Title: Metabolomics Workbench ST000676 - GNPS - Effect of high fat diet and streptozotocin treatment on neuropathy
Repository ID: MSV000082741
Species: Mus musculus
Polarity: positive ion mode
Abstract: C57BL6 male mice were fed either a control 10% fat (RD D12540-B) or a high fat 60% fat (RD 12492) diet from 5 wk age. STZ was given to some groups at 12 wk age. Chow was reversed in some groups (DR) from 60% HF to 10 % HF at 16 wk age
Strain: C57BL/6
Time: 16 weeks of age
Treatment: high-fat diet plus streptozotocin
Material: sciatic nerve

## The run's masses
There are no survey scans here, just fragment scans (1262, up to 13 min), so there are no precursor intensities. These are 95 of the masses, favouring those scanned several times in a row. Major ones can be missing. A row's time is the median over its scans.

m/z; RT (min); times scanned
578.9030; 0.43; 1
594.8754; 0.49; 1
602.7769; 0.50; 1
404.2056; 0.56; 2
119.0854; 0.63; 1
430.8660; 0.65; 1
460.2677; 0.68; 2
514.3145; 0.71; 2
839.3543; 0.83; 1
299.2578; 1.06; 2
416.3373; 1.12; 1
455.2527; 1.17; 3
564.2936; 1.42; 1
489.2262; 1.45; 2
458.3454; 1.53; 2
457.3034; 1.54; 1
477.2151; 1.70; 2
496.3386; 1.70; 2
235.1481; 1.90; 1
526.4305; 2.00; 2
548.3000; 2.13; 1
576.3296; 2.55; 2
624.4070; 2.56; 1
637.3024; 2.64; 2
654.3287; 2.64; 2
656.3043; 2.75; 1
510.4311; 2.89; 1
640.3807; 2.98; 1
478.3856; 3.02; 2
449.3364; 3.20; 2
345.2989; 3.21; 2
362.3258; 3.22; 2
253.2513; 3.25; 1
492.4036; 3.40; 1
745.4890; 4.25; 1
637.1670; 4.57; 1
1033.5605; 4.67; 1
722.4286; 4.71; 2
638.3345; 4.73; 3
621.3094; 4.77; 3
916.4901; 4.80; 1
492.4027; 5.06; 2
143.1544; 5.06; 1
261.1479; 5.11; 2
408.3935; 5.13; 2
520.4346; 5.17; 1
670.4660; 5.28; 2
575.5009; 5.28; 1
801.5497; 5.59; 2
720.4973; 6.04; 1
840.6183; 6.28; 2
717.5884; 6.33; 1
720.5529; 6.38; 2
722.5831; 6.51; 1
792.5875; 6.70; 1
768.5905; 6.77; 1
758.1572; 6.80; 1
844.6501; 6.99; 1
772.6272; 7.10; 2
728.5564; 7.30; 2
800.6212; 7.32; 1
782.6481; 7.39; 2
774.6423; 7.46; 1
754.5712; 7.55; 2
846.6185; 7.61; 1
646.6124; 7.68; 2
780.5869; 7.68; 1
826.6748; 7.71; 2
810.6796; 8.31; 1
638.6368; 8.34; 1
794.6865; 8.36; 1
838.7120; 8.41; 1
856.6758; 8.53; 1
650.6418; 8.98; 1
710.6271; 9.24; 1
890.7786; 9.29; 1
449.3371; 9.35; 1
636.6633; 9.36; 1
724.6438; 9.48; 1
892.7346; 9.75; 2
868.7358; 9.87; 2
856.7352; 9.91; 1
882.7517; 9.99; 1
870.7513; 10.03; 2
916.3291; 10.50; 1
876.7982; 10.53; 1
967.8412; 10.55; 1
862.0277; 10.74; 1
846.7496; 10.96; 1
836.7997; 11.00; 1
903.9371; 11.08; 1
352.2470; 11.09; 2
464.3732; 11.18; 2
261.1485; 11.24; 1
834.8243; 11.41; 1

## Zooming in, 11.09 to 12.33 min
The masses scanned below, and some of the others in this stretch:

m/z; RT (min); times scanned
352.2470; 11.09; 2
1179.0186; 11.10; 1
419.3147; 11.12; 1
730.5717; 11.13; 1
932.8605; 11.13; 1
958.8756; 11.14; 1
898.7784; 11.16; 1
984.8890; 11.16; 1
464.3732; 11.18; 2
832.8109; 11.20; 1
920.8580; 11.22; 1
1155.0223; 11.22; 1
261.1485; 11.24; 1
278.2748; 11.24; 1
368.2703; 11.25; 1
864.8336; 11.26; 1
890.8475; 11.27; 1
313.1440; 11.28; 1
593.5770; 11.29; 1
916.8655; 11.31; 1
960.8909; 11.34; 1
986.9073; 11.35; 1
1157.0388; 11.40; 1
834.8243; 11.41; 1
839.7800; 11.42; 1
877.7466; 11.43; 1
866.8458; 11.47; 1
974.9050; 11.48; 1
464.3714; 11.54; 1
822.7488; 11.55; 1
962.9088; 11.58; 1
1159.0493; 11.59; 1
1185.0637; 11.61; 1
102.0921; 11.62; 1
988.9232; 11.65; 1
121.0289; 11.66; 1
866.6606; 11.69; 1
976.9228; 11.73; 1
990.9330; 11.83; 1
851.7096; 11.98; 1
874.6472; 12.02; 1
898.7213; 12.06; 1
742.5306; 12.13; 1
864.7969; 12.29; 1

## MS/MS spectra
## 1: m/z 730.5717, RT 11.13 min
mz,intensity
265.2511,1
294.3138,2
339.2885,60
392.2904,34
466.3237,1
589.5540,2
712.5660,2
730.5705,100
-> Composition C41H81NO7P+; not identified further. Estimated probability 1.00. Class: Glycerophospholipids.
Annotated peaks:
- 730.5705: C41H81NO7P+ (precursor)
- 712.5660: C41H79NO6P+ (H2O lost)
- 392.2904: C20H43NO4P+
- 339.2885: C21H39O3+

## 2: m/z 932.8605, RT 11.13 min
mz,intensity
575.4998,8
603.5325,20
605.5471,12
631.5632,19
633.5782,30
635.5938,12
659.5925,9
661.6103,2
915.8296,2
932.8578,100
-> Lipid: TG 56:2 (C59H110O6, [M+NH4]+).
Annotated peaks:
- 932.8578: C59H114NO6+ (precursor)
- 661.6103: C43H81O4+
- 659.5925: C43H79O4+
- 635.5938: C41H79O4+
- 633.5782: C41H77O4+
- 631.5632: C41H75O4+
- 605.5471: C39H73O4+
- 603.5325: C39H71O4+
- 575.4998: C37H67O4+

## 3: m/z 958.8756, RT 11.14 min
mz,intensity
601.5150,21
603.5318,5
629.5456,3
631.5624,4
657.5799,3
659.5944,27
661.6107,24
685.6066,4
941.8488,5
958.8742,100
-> [M+NH4]+ of TG 58:3, C61H112O6 (rule-based lipid annotation). Only the total of carbons and double bonds is known.
Annotated peaks:
- 958.8742: C61H116NO6+ (precursor)
- 941.8488: C61H113O6+ (NH3 lost)
- 661.6107: C43H81O4+
- 659.5944: C43H79O4+
- 657.5799: C43H77O4+
- 631.5624: C41H75O4+
- 629.5456: C41H73O4+
- 603.5318: C39H71O4+
- 601.5150: C39H69O4+

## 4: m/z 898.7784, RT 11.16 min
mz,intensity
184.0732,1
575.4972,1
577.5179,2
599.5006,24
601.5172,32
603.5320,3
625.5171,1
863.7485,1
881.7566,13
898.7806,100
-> triacylglycerol; TG 54:5; C57H100O6; [M+NH4]+. Sum composition; the individual chains are not resolved.
Annotated peaks:
- 898.7806: C57H104NO6+ (precursor)
- 881.7566: C57H101O6+ (NH3 lost)
- 603.5320: C39H71O4+
- 601.5172: C39H69O4+
- 599.5006: C39H67O4+
- 577.5179: C37H69O4+

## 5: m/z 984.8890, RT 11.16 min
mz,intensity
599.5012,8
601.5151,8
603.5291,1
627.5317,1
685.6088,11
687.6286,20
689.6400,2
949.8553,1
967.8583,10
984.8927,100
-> Composition C63H118NO6+; not identified further. Estimated probability 1.00. Class: Glycerolipids.
Annotated peaks:
- 984.8927: C63H118NO6+ (precursor)
- 949.8553: C63H113O5+ (H2O + NH3 lost)
- 689.6400: C45H85O4+
- 687.6286: C45H83O4+
- 685.6088: C45H81O4+
- 627.5317: C41H71O4+
- 601.5151: C39H69O4+
- 599.5012: C39H67O4+

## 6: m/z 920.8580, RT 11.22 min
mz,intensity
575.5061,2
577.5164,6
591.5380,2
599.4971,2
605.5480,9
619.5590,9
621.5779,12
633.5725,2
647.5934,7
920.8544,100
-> [M+NH4]+ of TG 55:1, C58H110O6 (rule-based lipid annotation). Sum composition; the individual chains are not resolved.
Annotated peaks:
- 920.8544: C58H114NO6+ (precursor)
- 647.5934: C42H79O4+
- 621.5779: C40H77O4+
- 605.5480: C39H73O4+
- 577.5164: C37H69O4+

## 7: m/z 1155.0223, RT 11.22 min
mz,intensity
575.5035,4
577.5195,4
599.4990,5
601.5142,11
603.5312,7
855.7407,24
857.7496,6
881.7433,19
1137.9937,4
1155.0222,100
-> Composition C73H136NO8+; not identified further. Estimated probability 0.99.
Annotated peaks:
- 1155.0222: C73H136NO8+ (precursor)
- 1137.9937: C73H133O8+ (NH3 lost)
- 881.7433: C56H99NO6+•
- 857.7496: C54H99NO6+•
- 855.7407: C55H99O6+

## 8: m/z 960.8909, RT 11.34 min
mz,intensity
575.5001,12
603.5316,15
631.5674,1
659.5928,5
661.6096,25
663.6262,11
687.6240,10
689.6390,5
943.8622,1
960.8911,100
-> Level 3: TG 58:2 | C61H114O6 | [M+NH4]+. Sum composition; the individual chains are not resolved.
Annotated peaks:
- 960.8911: C61H118NO6+ (precursor)
- 943.8622: C61H115O6+ (NH3 lost)
- 687.6240: C45H83O4+
- 663.6262: C43H83O4+
- 661.6096: C43H81O4+
- 659.5928: C43H79O4+
- 631.5674: C41H75O4+
- 603.5316: C39H71O4+
- 575.5001: C37H67O4+

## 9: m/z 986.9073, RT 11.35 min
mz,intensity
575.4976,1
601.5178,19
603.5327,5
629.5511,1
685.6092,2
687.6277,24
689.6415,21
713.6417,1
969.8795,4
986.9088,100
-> triacylglycerol; TG 60:3; C63H116O6; [M+NH4]+. Sum composition; the individual chains are not resolved.
Annotated peaks:
- 986.9088: C63H120NO6+ (precursor)
- 969.8795: C63H117O6+ (NH3 lost)
- 713.6417: C47H85O4+
- 689.6415: C45H85O4+
- 687.6277: C45H83O4+
- 685.6092: C45H81O4+
- 603.5327: C39H71O4+
- 601.5178: C39H69O4+

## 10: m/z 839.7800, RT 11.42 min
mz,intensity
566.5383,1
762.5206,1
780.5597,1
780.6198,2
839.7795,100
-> Ion formula probably C51H103N2O6+. This ion alone may not settle the call.

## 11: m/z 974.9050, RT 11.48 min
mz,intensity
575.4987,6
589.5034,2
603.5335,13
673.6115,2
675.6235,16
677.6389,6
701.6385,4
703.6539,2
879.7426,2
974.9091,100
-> Lipid: TG 59:2 (C62H116O6, [M+NH4]+). Sum composition; the individual chains are not resolved.
Annotated peaks:
- 974.9091: C62H120NO6+ (precursor)
- 675.6235: C44H83O4+
- 673.6115: C44H81O4+
- 603.5335: C39H71O4+
- 589.5034: C37H67NO4+•

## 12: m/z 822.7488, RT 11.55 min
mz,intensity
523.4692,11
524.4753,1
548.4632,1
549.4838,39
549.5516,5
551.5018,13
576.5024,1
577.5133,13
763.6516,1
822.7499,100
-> Level 3: TG 48:1 | C51H96O6 | [M+NH4]+. Only the total of carbons and double bonds is known.
Annotated peaks:
- 822.7499: C51H100NO6+ (precursor)
- 551.5018: C35H67O4+
- 549.4838: C35H65O4+
- 523.4692: C33H63O4+

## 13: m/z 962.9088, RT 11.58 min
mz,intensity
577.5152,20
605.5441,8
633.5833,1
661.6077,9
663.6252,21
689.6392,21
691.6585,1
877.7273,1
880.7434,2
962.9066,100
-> Lipid: TG 58:1 (C61H116O6, [M+NH4]+).
Annotated peaks:
- 962.9066: C61H120NO6+ (precursor)
- 691.6585: C45H87O4+
- 689.6392: C45H85O4+
- 663.6252: C43H83O4+
- 577.5152: C37H69O4+

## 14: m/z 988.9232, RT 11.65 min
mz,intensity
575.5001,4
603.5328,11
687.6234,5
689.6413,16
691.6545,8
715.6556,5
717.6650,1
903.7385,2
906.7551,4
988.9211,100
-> Level 3: TG 60:2 | C63H118O6 | [M+NH4]+.
Annotated peaks:
- 988.9211: C63H122NO6+ (precursor)
- 715.6556: C47H87O4+
- 689.6413: C45H85O4+
- 687.6234: C45H83O4+
- 603.5328: C39H71O4+
- 575.5001: C37H67O4+

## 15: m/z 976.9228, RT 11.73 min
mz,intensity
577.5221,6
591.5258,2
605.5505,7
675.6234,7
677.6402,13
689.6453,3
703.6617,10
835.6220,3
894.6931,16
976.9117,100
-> triacylglycerol; TG 59:1; C62H118O6; [M+NH4]+.
Annotated peaks:
- 703.6617: C46H87O4+
- 689.6453: C45H85O4+
- 677.6402: C44H85O4+
- 605.5505: C39H73O4+

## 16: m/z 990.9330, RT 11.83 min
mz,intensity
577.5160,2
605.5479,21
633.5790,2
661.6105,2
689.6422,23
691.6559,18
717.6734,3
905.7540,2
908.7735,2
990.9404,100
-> Lipid: TG 60:1 (C63H120O6, [M+NH4]+). Sum composition; the individual chains are not resolved.
Annotated peaks:
- 990.9404: C63H124NO6+ (precursor)
- 717.6734: C47H89O4+
- 691.6559: C45H87O4+
- 689.6422: C45H85O4+
- 661.6105: C43H81O4+
- 633.5790: C41H77O4+
- 605.5479: C39H73O4+
- 577.5160: C37H69O4+

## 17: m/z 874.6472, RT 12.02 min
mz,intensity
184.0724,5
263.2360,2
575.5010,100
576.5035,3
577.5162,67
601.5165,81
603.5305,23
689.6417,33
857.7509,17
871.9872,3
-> phosphatidylserine; PS 42:1; C48H92NO10P; [M+H]+. Sum composition; the individual chains are not resolved.
Annotated peaks:
- 689.6417: C45H85O4+
- 603.5305: C39H71O4+
- 601.5165: C39H69O4+
- 577.5162: C37H69O4+
- 575.5010: C37H67O4+

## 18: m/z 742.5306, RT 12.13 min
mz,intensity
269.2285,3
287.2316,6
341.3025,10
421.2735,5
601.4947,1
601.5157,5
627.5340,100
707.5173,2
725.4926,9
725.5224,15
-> Composition C41H77NO8P+; not identified further. Estimated probability 0.95. Class: Glycerophospholipids.
Annotated peaks:
- 601.5157: C39H69O4+
- 341.3025: C21H41O3+

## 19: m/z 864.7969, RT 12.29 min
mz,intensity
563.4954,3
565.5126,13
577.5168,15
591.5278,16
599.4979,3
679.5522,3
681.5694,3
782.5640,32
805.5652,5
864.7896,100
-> Lipid: TG 51:1 (C54H102O6, [M+NH4]+).
Annotated peaks:
- 864.7896: C54H106NO6+ (precursor)
- 577.5168: C37H69O4+

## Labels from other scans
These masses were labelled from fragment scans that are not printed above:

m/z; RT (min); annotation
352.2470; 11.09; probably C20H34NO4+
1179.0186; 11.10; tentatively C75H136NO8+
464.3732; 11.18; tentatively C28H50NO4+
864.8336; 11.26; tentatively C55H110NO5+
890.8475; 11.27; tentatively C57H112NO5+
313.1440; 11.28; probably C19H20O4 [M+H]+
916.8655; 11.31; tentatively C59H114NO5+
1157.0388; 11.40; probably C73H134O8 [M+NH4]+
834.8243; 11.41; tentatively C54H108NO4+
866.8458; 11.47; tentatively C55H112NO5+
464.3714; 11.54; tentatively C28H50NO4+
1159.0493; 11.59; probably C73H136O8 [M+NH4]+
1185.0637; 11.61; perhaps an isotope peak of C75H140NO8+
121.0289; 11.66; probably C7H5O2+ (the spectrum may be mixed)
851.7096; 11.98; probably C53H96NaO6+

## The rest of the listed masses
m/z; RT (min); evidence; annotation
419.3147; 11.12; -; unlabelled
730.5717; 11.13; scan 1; C41H81NO7P+
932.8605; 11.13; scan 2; TG 56:2, C59H110O6 [M+NH4]+
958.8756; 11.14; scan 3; TG 58:3, C61H112O6 [M+NH4]+
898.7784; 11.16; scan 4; TG 54:5, C57H100O6 [M+NH4]+
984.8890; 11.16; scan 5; C63H118NO6+
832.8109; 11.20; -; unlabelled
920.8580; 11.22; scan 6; TG 55:1, C58H110O6 [M+NH4]+
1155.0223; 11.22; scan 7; C73H136NO8+
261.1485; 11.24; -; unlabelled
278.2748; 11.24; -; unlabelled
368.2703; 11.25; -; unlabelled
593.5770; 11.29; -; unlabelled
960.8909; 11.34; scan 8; TG 58:2, C61H114O6 [M+NH4]+
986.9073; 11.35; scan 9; TG 60:3, C63H116O6 [M+NH4]+
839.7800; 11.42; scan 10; tentatively C51H103N2O6+
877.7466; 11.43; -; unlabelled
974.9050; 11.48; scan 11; TG 59:2, C62H116O6 [M+NH4]+
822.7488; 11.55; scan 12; TG 48:1, C51H96O6 [M+NH4]+
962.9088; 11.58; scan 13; TG 58:1, C61H116O6 [M+NH4]+
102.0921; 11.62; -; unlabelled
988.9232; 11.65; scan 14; TG 60:2, C63H118O6 [M+NH4]+
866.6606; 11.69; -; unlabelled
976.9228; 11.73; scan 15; TG 59:1, C62H118O6 [M+NH4]+
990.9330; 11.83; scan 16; TG 60:1, C63H120O6 [M+NH4]+
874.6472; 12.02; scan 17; PS 42:1, C48H92NO10P [M+H]+
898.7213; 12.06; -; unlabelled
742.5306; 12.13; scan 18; C41H77NO8P+
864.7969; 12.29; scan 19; TG 51:1, C54H102O6 [M+NH4]+